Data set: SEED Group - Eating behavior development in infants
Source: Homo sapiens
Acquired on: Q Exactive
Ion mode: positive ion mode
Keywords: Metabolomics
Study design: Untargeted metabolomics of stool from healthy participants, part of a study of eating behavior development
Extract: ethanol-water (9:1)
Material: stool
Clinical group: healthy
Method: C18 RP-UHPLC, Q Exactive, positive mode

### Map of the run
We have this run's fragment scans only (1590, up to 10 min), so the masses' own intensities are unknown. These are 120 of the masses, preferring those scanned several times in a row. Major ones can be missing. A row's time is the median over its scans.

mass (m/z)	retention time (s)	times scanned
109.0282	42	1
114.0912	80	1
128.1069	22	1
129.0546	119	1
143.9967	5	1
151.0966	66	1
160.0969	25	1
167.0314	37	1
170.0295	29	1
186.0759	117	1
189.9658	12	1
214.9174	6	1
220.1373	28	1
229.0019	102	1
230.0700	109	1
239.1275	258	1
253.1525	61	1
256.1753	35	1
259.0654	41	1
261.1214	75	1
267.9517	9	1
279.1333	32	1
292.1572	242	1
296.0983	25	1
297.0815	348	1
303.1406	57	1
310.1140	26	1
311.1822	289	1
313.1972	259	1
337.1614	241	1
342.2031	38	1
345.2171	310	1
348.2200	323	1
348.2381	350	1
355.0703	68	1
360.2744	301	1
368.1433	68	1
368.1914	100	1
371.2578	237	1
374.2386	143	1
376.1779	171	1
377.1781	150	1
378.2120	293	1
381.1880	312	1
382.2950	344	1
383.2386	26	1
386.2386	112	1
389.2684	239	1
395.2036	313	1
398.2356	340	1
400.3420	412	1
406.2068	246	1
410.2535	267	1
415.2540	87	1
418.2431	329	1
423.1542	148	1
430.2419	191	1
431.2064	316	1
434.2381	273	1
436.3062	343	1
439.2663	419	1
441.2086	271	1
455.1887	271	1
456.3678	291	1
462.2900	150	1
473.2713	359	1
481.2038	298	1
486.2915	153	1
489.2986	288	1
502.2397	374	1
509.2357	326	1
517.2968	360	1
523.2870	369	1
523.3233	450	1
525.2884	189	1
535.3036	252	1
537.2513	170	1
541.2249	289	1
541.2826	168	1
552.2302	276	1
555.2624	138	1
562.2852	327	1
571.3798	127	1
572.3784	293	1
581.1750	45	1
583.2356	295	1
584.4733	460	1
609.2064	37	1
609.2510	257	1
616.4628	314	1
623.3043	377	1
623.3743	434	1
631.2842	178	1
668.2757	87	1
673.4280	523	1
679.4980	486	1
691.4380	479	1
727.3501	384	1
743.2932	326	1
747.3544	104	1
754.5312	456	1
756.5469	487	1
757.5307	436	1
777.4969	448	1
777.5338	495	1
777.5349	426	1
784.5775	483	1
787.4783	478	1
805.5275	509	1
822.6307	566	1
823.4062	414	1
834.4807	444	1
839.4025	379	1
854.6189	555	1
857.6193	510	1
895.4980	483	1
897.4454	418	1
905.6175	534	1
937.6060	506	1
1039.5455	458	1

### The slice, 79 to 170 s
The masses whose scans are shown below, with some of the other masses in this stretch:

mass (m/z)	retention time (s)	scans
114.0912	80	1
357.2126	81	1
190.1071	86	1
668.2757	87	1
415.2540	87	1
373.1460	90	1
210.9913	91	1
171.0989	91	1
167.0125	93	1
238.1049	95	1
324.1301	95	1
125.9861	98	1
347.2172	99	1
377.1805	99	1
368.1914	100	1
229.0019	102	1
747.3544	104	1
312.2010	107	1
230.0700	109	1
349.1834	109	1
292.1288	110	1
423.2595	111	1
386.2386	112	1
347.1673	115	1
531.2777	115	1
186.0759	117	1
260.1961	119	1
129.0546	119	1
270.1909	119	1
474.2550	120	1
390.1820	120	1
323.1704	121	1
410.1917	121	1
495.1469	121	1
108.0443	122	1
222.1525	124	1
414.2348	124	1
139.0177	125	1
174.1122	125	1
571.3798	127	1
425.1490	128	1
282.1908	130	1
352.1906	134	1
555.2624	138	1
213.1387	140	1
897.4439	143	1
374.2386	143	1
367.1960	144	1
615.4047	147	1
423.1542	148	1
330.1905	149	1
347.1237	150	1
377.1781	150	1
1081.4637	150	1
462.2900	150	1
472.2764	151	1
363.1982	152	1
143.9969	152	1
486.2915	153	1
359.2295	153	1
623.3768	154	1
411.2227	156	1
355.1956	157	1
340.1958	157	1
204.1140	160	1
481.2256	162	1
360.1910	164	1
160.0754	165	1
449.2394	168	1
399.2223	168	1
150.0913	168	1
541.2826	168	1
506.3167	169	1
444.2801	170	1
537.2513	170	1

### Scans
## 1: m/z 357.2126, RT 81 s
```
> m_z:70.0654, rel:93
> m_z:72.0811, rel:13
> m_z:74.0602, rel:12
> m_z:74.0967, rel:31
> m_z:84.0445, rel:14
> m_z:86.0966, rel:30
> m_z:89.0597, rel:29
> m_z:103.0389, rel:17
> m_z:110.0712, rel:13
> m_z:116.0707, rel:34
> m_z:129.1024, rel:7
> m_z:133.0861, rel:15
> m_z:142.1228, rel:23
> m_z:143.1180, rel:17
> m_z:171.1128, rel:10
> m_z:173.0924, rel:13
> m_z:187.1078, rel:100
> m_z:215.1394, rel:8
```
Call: C16H29N4O5+; most likely C16H28N4O5 as [M+H]+. No structure assigned. Class: Polypeptides.
Assigned peaks: 215.1394 C10H19N2O3+; 187.1078 C8H15N2O3+; 173.0924 C7H13N2O3+; 171.1128 C8H15N2O2+; 143.1180 C7H15N2O+; 142.1228 C8H16NO+; 129.1024 C6H13N2O+; 116.0707 C5H10NO2+; 110.0712 C5H8N3+; 103.0389 C4H7O3+; 89.0597 C4H9O2+; 86.0966 C5H12N+; 84.0445 C4H6NO+; 74.0967 C4H12N+; 74.0602 C3H8NO+; 72.0811 C4H10N+; 70.0654 C4H8N+

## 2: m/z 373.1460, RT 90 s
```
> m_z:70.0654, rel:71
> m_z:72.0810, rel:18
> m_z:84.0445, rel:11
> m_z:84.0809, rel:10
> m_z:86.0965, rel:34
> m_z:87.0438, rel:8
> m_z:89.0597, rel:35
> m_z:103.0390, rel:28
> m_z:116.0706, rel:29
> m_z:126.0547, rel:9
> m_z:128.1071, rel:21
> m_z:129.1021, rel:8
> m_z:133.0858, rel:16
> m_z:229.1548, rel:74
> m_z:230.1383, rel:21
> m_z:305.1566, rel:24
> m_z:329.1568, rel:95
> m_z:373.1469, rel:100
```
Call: Ranked ion formulas (unconfirmed): C13H21N6O7+ 0.28. Losses from the precursor: CO2 to 329.1568. By mass alone: 129.1021 C6H13N2O+, 128.1071 C7H14NO+, 126.0547 C6H8NO2+, 116.0706 C5H10NO2+, 103.0390 C4H7O3+, 89.0597 C4H9O2+, 87.0438 C4H7O2+, 86.0965 C5H12N+, 84.0809 C5H10N+, 84.0445 C4H6NO+, 72.0810 C4H10N+, 70.0654 C4H8N+.

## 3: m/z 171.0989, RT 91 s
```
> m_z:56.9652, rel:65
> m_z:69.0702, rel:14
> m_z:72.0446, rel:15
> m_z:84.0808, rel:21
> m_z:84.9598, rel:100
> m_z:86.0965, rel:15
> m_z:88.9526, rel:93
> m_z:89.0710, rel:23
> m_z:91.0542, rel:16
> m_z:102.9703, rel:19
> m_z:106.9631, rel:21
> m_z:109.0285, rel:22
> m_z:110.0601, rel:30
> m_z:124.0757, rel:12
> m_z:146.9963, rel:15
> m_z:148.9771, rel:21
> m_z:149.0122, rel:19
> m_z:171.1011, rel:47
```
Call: By mass alone: 124.0757 C7H10NO+, 110.0601 C6H8NO+.

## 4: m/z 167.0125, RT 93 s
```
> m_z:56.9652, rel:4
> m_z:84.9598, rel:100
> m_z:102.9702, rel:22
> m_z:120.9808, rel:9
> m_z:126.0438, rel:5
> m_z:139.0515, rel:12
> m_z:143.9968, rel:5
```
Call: Likely calcium adduct ion: CaC5H7N2O2+.

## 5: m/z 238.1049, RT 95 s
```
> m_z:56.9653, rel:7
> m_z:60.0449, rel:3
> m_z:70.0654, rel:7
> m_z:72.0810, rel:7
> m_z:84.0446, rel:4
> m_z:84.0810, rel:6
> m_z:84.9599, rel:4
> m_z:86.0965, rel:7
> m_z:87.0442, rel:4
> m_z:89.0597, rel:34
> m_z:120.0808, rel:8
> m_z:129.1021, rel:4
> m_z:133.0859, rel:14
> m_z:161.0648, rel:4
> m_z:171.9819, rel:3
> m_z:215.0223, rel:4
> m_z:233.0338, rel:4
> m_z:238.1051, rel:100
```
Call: Ion formula C10H17NNaO4+; adduct and structure open. This ion alone may not settle the call.
Assigned peaks: 238.1051 precursor; 120.0808 C8H10N+; 89.0597 C4H9O2+; 87.0442 C4H7O2+; 86.0965 C5H12N+; 84.0810 C5H10N+; 84.0446 C4H6NO+; 72.0810 C4H10N+; 70.0654 C4H8N+; 60.0449 C2H6NO+

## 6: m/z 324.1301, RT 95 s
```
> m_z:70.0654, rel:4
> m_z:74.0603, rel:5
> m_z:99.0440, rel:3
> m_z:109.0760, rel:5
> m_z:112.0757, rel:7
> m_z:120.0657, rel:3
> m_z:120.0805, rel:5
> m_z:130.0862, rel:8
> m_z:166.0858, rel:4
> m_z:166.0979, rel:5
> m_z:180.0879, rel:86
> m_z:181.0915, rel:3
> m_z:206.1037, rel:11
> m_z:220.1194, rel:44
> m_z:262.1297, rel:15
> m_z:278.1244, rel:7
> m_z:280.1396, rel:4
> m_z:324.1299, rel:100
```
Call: Formula C13H17N5O5 ([M+H]+), rings plus double bonds: 8. No structure assigned.
Assigned peaks: 324.1299 precursor; 280.1396 C12H18N5O3+ loss of CO2; 278.1244 C12H16N5O3+ loss of CH2O2; 262.1297 C12H16N5O2+ loss of CH2O3; 220.1194 C10H14N5O+; 206.1037 C9H12N5O+; 180.0879 C7H10N5O+; 166.0979 C8H12N3O+; 166.0858 C9H12NO2+; 130.0862 C6H12NO2+; 120.0805 C8H10N+; 112.0757 C6H10NO+; 109.0760 C6H9N2+; 74.0603 C3H8NO+; 70.0654 C4H8N+

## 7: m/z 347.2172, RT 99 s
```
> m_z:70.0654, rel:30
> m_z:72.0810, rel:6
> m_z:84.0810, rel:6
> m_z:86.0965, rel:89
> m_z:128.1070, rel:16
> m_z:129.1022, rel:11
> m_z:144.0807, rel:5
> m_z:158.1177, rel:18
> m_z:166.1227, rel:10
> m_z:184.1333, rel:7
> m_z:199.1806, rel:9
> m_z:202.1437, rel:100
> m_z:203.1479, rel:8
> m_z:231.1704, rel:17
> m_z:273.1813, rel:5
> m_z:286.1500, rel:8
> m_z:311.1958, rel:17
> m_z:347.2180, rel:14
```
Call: C16H31N2O6+; most likely C16H30N2O6 as [M+H]+. No structure assigned.
Assigned peaks: 347.2180 precursor; 311.1958 C16H27N2O4+ loss of 2 H2O; 273.1813 C13H25N2O4+ loss of C3H6O2; 231.1704 C11H23N2O3+; 202.1437 C10H20NO3+; 199.1806 C11H23N2O+; 184.1333 C10H18NO2+; 166.1227 C10H16NO+; 158.1177 C8H16NO2+; 144.0807 C10H10N+; 129.1022 C6H13N2O+; 128.1070 C7H14NO+; 86.0965 C5H12N+; 84.0810 C5H10N+; 72.0810 C4H10N+; 70.0654 C4H8N+

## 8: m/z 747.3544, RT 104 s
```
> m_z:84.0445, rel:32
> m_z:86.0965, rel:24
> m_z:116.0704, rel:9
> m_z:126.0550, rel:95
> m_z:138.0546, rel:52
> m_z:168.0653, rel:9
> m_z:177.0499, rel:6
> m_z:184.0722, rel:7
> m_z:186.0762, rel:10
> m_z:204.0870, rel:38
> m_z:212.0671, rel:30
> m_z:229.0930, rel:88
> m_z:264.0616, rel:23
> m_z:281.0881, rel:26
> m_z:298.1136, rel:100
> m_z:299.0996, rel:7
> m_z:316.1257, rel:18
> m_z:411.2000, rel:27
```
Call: By mass alone: 168.0653 C8H10NO3+, 126.0550 C6H8NO2+, 116.0704 C5H10NO2+, 86.0965 C5H12N+, 84.0445 C4H6NO+.

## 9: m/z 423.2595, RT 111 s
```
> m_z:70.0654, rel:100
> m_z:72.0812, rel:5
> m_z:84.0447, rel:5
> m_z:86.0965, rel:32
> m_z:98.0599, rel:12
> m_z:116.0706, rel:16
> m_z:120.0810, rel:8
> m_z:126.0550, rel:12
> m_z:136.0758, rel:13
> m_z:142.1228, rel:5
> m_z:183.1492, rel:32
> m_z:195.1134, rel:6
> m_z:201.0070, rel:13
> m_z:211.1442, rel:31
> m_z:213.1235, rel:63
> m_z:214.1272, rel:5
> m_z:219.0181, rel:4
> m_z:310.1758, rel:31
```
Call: C21H35N4O5+; most likely C21H34N4O5 as [M+H]+. No structure assigned. Class: Polypeptides.
Ranked candidates for C21H34N4O5 [M+H]+: CC(C)CC(N)C(=O)N1CCCC1C(=O)N1CCCC1C(=O)N1CCCC1C(=O)O (in silico) 0.12; CCC(C)C(N)C(=O)N1CCCC1C(=O)N1CCCC1C(=O)N1CCCC1C(=O)O (in silico) 0.09; something else 0.79
Assigned peaks: 310.1758 C15H24N3O4+; 213.1235 C10H17N2O3+; 211.1442 C11H19N2O2+; 195.1134 C10H15N2O2+; 183.1492 C10H19N2O+; 142.1228 C8H16NO+; 136.0758 C8H10NO+; 126.0550 C6H8NO2+; 120.0810 C8H10N+; 116.0706 C5H10NO2+; 98.0599 C5H8NO+; 86.0965 C5H12N+; 84.0447 C4H6NO+; 72.0812 C4H10N+; 70.0654 C4H8N+

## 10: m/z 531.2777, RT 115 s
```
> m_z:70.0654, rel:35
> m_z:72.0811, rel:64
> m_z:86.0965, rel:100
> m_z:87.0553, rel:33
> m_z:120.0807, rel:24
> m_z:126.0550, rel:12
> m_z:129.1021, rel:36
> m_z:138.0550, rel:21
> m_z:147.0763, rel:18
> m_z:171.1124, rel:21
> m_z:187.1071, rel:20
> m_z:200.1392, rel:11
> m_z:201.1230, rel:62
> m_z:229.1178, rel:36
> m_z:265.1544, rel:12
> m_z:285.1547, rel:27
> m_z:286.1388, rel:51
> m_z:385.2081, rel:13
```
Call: C22H39N6O9+; most likely C22H38N6O9 as [M+H]+. No structure assigned. Class: Polypeptides.
Assigned peaks: 385.2081 C17H29N4O6+; 286.1388 C12H20N3O5+; 265.1544 C14H21N2O3+; 229.1178 C10H17N2O4+; 201.1230 C9H17N2O3+; 200.1392 C9H18N3O2+; 187.1071 C8H15N2O3+; 171.1124 C8H15N2O2+; 147.0763 C5H11N2O3+; 138.0550 C7H8NO2+; 129.1021 C6H13N2O+; 126.0550 C6H8NO2+; 120.0807 C8H10N+; 87.0553 C3H7N2O+; 86.0965 C5H12N+; 72.0811 C4H10N+; 70.0654 C4H8N+

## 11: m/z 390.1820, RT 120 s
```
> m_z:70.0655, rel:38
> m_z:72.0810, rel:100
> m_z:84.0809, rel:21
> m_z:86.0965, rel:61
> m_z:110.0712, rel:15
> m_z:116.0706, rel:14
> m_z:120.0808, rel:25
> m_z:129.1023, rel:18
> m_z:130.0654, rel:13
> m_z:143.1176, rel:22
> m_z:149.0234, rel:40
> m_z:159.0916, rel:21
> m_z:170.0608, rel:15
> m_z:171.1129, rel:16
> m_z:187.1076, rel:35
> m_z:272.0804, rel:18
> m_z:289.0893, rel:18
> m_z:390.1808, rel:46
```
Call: Ranked ion formulas (unconfirmed): C20H25FN3O4+ 0.56. Top candidate: [M+H]+ of C20H24FN3O4. If C20H25FN3O4+: assigned product ions: 187.1076 C8H15N2O3+, 171.1129 C8H15N2O2+, 159.0916 C10H11N2+, 149.0234 C8H5O3+, 143.1176 C7H15N2O+, 129.1023 C6H13N2O+, 120.0808 C8H10N+, 116.0706 C5H10NO2+, 110.0712 C5H8N3+, 86.0965 C5H12N+, 84.0809 C5H10N+, 72.0810 C4H10N+, 70.0655 C4H8N+.

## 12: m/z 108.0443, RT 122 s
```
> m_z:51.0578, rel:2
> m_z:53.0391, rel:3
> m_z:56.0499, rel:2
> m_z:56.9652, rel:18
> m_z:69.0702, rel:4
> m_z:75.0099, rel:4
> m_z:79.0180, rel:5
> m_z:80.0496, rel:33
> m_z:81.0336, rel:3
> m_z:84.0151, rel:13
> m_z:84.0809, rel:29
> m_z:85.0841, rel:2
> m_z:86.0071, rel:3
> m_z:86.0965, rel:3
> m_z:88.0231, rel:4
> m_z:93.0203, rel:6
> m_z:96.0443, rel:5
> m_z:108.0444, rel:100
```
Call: C6H6NO+; most likely C6H5NO as [M+H]+. No structure assigned.

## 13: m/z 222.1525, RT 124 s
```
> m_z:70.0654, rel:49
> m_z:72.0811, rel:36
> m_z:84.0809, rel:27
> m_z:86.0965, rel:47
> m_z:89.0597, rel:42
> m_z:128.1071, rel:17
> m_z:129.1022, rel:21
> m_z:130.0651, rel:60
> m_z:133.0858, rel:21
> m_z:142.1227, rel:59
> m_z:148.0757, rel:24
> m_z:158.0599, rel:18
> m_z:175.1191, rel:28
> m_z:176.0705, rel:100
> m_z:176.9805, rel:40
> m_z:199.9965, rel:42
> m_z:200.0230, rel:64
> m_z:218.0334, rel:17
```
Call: By mass alone: 89.0597 C4H9O2+, 86.0965 C5H12N+, 72.0811 C4H10N+.

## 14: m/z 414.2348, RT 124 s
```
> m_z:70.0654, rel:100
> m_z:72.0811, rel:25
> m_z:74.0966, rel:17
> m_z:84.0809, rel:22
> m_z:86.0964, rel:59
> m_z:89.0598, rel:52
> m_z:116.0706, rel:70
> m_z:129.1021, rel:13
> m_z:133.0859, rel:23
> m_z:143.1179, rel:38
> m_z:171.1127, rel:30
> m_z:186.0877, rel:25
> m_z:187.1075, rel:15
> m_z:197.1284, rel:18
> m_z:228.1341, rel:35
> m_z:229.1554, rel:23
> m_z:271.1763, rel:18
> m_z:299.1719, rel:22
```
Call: C18H32N5O6+; most likely C18H31N5O6 as [M+H]+. No structure assigned. Class: Polypeptides.
Assigned peaks: 299.1719 C13H23N4O4+; 271.1763 C12H23N4O3+; 229.1554 C11H21N2O3+; 228.1341 C10H18N3O3+; 197.1284 C10H17N2O2+; 187.1075 C8H15N2O3+; 186.0877 C7H12N3O3+; 171.1127 C8H15N2O2+; 143.1179 C7H15N2O+; 129.1021 C6H13N2O+; 116.0706 C5H10NO2+; 89.0598 C4H9O2+; 86.0964 C5H12N+; 84.0809 C5H10N+; 74.0966 C4H12N+; 72.0811 C4H10N+; 70.0654 C4H8N+

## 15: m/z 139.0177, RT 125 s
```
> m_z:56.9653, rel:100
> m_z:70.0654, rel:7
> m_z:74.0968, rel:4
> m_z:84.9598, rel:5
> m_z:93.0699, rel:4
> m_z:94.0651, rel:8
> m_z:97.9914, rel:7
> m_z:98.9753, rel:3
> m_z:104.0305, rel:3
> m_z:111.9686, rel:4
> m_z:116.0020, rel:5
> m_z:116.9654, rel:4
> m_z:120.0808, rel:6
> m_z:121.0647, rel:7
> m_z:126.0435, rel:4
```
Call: Likely inorganic or metal-containing ion. This scan alone may not settle the call.

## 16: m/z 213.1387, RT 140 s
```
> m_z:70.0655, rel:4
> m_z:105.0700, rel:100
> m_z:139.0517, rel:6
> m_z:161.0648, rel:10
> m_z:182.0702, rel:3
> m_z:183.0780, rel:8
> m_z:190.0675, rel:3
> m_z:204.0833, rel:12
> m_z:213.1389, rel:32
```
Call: Ion formula C14H17N2+; adduct and structure open.
Ranked candidates for C14H17N2 [M]+: 4-methyl-1-[(3-methylphenyl)methyl]pyridin-1-ium-2-amine, Cc1cccc(C[n+]2ccc(C)cc2N)c1 0.13; 3-methyl-1-[(3-methylphenyl)methyl]pyridin-1-ium-2-amine, Cc1cccc(C[n+]2cccc(C)c2N)c1 0.10; 5-methyl-1-[(3-methylphenyl)methyl]pyridin-1-ium-2-amine, Cc1cccc(C[n+]2cc(C)ccc2N)c1 0.08; something else 0.69
Assigned peaks: 213.1389 precursor; 105.0700 C8H9+

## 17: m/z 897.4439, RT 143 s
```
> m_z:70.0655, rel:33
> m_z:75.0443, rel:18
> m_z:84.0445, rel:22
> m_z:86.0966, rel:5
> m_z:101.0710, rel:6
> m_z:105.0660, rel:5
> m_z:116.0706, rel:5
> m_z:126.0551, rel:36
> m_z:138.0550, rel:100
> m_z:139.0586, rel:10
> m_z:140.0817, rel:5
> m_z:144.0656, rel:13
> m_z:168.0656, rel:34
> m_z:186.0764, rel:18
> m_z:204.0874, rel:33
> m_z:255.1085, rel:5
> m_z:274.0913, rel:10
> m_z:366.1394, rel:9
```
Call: By mass alone: 168.0656 C8H10NO3+, 144.0656 C6H10NO3+, 140.0817 C6H10N3O+, 138.0550 C7H8NO2+, 126.0551 C6H8NO2+, 116.0706 C5H10NO2+, 101.0710 C4H9N2O+, 86.0966 C5H12N+, 84.0445 C4H6NO+, 75.0443 C3H7O2+, 70.0655 C4H8N+.

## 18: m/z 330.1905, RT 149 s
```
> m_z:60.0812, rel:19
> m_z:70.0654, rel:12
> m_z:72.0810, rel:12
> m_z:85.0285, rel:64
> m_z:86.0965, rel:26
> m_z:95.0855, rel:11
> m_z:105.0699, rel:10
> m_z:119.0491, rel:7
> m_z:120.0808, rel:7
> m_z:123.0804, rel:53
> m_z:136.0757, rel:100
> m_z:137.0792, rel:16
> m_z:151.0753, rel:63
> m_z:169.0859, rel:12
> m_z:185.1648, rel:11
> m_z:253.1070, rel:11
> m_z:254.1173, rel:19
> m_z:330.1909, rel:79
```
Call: [M+H]+ of CAR 9:2;O2, C16H27NO6 (rule-based lipid annotation).
Assigned peaks: 330.1909 precursor; 253.1070 C13H17O5+; 169.0859 C9H13O3+; 151.0753 C9H11O2+; 136.0757 C8H10NO+; 123.0804 C8H11O+; 120.0808 C8H10N+; 119.0491 C8H7O+; 105.0699 C8H9+; 95.0855 C7H11+; 86.0965 C5H12N+; 85.0285 C4H5O2+; 72.0810 C4H10N+; 70.0654 C4H8N+; 60.0812 C3H10N+

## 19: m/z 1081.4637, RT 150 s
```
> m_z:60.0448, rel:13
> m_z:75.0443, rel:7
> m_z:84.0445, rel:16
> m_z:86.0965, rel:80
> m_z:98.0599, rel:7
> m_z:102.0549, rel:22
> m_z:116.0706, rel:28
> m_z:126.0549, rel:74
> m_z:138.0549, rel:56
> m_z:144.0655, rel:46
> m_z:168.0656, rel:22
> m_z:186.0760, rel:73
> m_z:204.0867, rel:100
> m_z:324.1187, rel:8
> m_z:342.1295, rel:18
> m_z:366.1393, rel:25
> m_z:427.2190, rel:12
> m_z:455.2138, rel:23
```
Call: By mass alone: 168.0656 C8H10NO3+, 144.0655 C6H10NO3+, 138.0549 C7H8NO2+, 126.0549 C6H8NO2+, 116.0706 C5H10NO2+, 102.0549 C4H8NO2+, 98.0599 C5H8NO+, 86.0965 C5H12N+, 84.0445 C4H6NO+, 75.0443 C3H7O2+, 60.0448 C2H6NO+.

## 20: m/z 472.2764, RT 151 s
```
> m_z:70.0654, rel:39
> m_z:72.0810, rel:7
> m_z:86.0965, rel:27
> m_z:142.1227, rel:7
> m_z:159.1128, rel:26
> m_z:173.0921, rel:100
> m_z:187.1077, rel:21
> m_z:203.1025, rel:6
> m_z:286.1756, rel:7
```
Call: C21H38N5O7+; most likely C21H37N5O7 as [M+H]+. No structure assigned.
Assigned peaks: 286.1756 C13H24N3O4+; 203.1025 C8H15N2O4+; 187.1077 C8H15N2O3+; 173.0921 C7H13N2O3+; 159.1128 C7H15N2O2+; 142.1227 C8H16NO+; 86.0965 C5H12N+; 72.0810 C4H10N+; 70.0654 C4H8N+

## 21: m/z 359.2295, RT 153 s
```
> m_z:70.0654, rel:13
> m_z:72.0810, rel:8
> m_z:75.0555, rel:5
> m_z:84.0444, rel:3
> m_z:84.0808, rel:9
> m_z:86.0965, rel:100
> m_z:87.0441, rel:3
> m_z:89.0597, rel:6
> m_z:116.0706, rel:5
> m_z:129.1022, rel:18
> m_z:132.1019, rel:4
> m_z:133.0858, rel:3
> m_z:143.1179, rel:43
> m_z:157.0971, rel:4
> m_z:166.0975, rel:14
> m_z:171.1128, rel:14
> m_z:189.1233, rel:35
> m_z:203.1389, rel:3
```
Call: C16H31N4O5+; most likely C16H30N4O5 as [M+H]+. No structure assigned. Class: Polypeptides.
Assigned peaks: 189.1233 C8H17N2O3+; 171.1128 C8H15N2O2+; 166.0975 C8H12N3O+; 143.1179 C7H15N2O+; 129.1022 C6H13N2O+; 116.0706 C5H10NO2+; 89.0597 C4H9O2+; 86.0965 C5H12N+; 84.0808 C5H10N+; 75.0555 C2H7N2O+; 72.0810 C4H10N+; 70.0654 C4H8N+

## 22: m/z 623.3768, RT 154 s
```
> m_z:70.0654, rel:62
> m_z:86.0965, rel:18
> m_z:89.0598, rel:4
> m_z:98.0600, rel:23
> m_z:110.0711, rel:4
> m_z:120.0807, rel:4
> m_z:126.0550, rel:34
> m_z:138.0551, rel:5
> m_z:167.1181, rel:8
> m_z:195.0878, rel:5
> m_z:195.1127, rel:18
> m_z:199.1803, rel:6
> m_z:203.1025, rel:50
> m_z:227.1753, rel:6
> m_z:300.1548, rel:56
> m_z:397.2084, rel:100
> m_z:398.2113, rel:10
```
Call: C30H51N6O8+; most likely C30H50N6O8 as [M+H]+. No structure assigned. Class: Polypeptides.
Assigned peaks: 397.2084 C18H29N4O6+; 300.1548 C13H22N3O5+; 227.1753 C12H23N2O2+; 203.1025 C8H15N2O4+; 199.1803 C11H23N2O+; 195.1127 C10H15N2O2+; 195.0878 C8H11N4O2+; 167.1181 C9H15N2O+; 138.0551 C7H8NO2+; 126.0550 C6H8NO2+; 120.0807 C8H10N+; 98.0600 C5H8NO+; 86.0965 C5H12N+; 70.0654 C4H8N+

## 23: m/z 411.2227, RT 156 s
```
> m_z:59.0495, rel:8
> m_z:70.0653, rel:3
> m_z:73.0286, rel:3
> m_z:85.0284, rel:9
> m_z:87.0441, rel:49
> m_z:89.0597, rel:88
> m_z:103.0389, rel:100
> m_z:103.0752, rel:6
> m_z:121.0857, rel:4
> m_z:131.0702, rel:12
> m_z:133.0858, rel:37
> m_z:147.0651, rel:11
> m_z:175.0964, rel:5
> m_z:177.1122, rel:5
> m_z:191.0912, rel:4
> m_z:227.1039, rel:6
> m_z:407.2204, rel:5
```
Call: C18H35O10+; most likely C18H34O10 as [M+H]+. No structure assigned.
Ranked candidates for C18H34O10 [M+H]+: O=C1COCCOCCOCCOCCOCCOCCOCCOCCO1 (in silico) 0.15; something else 0.85
Assigned peaks: 191.0912 C8H15O5+; 177.1122 C8H17O4+; 175.0964 C8H15O4+; 147.0651 C6H11O4+; 131.0702 C6H11O3+; 103.0752 C5H11O2+; 103.0389 C4H7O3+; 89.0597 C4H9O2+; 87.0441 C4H7O2+; 85.0284 C4H5O2+; 59.0495 C3H7O+

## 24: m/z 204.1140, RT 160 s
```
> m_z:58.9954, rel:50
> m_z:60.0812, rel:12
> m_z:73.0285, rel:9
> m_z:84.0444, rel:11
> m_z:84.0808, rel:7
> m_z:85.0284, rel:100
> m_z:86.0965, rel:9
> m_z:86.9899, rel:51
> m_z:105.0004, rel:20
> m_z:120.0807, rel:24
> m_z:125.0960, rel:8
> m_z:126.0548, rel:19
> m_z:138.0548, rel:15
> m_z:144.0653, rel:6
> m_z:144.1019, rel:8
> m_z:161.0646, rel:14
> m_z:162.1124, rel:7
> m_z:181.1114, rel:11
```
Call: By mass alone: 125.0960 C8H13O+, 120.0807 C8H10N+, 86.0965 C5H12N+, 84.0808 C5H10N+, 84.0444 C4H6NO+, 60.0812 C3H10N+.

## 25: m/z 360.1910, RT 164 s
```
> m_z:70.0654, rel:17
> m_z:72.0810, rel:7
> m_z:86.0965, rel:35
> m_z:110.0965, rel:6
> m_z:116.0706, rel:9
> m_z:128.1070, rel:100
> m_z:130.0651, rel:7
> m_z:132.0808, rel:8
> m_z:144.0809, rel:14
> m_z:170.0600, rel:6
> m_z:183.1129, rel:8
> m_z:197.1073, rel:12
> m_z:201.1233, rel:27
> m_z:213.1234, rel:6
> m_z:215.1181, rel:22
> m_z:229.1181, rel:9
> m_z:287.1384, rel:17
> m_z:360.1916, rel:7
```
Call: C19H26N3O4+; most likely C19H25N3O4 as [M+H]+. No structure assigned. Class: Carboxylic acids and derivatives.
Assigned peaks: 360.1916 precursor; 287.1384 C16H19N2O3+ loss of C3H7NO; 229.1181 C10H17N2O4+; 215.1181 C13H15N2O+; 213.1234 C10H17N2O3+; 201.1233 C9H17N2O3+; 197.1073 C13H13N2+; 183.1129 C9H15N2O2+; 170.0600 C11H8NO+; 144.0809 C10H10N+; 132.0808 C9H10N+; 130.0651 C9H8N+; 128.1070 C7H14NO+; 116.0706 C5H10NO2+; 110.0965 C7H12N+; 86.0965 C5H12N+; 72.0810 C4H10N+; 70.0654 C4H8N+

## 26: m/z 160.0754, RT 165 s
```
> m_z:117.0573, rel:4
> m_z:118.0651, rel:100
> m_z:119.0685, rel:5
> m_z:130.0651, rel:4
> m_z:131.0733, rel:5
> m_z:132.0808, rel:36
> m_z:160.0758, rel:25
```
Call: Ion formula C10H10NO+; adduct and structure open. Class: Indoles and derivatives. May be an in-source fragment.
Assigned peaks: 160.0758 precursor; 132.0808 C9H10N+ loss of CO; 130.0651 C9H8N+ loss of CH2O; 118.0651 C8H8N+ loss of C2H2O

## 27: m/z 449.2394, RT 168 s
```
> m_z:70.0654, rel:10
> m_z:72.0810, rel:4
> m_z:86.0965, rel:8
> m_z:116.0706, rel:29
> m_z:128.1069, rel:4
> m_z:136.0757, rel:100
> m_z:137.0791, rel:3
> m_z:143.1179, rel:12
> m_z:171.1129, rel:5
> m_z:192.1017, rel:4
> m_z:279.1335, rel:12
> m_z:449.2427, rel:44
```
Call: C22H33N4O6+; most likely C22H32N4O6 as [M+H]+. No structure assigned.
Assigned peaks: 449.2427 precursor; 279.1335 C14H19N2O4+; 192.1017 C11H14NO2+; 171.1129 C8H15N2O2+; 143.1179 C7H15N2O+; 136.0757 C8H10NO+; 116.0706 C5H10NO2+; 86.0965 C5H12N+; 72.0810 C4H10N+; 70.0654 C4H8N+

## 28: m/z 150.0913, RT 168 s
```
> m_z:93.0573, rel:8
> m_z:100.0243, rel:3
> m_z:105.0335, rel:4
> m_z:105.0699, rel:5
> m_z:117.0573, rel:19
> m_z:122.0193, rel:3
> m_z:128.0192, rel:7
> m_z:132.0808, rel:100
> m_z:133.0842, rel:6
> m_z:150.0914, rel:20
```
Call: C9H12NO+; most likely C9H11NO as [M+H]+. No structure assigned.
Ranked candidates for C9H11NO [M+H]+: Cathinone, CC(N)C(=O)c1ccccc1 0.37; 2-amino-1-(4-methylphenyl)ethanone, Cc1ccc(C(=O)CN)cc1 0.05; 2-(methylamino)-1-phenylethanone, CNCC(=O)c1ccccc1 0.04; something else 0.54
Assigned peaks: 150.0914 precursor; 132.0808 C9H10N+ loss of H2O; 117.0573 C8H7N+•; 105.0699 C8H9+ loss of CH3NO; 105.0335 C7H5O+ loss of C2H7N

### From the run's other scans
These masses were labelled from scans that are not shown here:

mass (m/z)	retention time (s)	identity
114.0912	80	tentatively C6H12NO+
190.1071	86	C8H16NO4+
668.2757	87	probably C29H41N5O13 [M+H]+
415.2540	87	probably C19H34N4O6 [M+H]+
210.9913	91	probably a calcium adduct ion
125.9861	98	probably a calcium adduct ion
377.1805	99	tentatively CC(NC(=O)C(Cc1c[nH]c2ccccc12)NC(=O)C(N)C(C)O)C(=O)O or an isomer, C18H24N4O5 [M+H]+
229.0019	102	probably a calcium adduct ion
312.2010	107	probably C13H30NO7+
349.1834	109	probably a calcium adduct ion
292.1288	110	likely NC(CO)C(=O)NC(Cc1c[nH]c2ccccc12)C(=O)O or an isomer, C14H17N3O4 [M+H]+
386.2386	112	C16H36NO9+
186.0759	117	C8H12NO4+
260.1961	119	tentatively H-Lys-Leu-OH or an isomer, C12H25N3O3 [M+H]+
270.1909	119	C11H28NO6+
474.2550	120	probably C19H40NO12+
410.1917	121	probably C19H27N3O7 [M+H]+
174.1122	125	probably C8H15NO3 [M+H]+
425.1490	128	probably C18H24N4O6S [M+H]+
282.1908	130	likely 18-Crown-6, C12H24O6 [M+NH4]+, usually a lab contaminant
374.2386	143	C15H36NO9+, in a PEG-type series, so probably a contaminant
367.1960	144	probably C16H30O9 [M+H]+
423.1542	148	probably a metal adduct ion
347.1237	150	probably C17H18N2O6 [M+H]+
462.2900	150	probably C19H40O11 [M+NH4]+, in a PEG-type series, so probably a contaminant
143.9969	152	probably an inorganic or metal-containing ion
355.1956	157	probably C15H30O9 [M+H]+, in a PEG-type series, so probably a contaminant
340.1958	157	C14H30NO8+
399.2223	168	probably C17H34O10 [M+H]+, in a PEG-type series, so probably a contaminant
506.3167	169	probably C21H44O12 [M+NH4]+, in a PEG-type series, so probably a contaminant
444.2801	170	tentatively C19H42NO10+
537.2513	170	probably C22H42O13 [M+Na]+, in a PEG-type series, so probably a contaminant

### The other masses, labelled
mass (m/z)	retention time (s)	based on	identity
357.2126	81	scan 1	probably C16H28N4O5 [M+H]+
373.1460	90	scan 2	unassigned
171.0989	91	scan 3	unassigned
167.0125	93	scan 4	probably a calcium adduct ion
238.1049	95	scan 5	probably C10H17NNaO4+
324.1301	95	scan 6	probably C13H17N5O5 [M+H]+
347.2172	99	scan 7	probably C16H30N2O6 [M+H]+
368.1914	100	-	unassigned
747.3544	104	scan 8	unassigned
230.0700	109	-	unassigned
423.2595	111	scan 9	probably C21H34N4O5 [M+H]+
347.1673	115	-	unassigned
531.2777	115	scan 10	probably C22H38N6O9 [M+H]+
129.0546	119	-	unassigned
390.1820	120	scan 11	unassigned
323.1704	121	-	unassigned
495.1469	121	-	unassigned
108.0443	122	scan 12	probably C6H5NO [M+H]+
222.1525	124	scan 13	unassigned
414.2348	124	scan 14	probably C18H31N5O6 [M+H]+
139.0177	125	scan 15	probably an inorganic or metal-containing ion
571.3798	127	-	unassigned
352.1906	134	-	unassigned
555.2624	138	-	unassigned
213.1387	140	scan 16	C14H17N2+
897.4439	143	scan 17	unassigned
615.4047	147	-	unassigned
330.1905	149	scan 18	CAR 9:2;O2, C16H27NO6 [M+H]+
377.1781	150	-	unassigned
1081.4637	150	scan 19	unassigned
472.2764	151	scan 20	probably C21H37N5O7 [M+H]+
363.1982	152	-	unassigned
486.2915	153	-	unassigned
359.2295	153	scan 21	probably C16H30N4O5 [M+H]+
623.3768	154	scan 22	probably C30H50N6O8 [M+H]+
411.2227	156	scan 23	probably C18H34O10 [M+H]+
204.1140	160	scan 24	unassigned
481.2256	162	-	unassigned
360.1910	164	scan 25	probably C19H25N3O4 [M+H]+
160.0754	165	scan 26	C10H10NO+
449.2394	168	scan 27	probably C22H32N4O6 [M+H]+
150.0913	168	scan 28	probably C9H11NO [M+H]+
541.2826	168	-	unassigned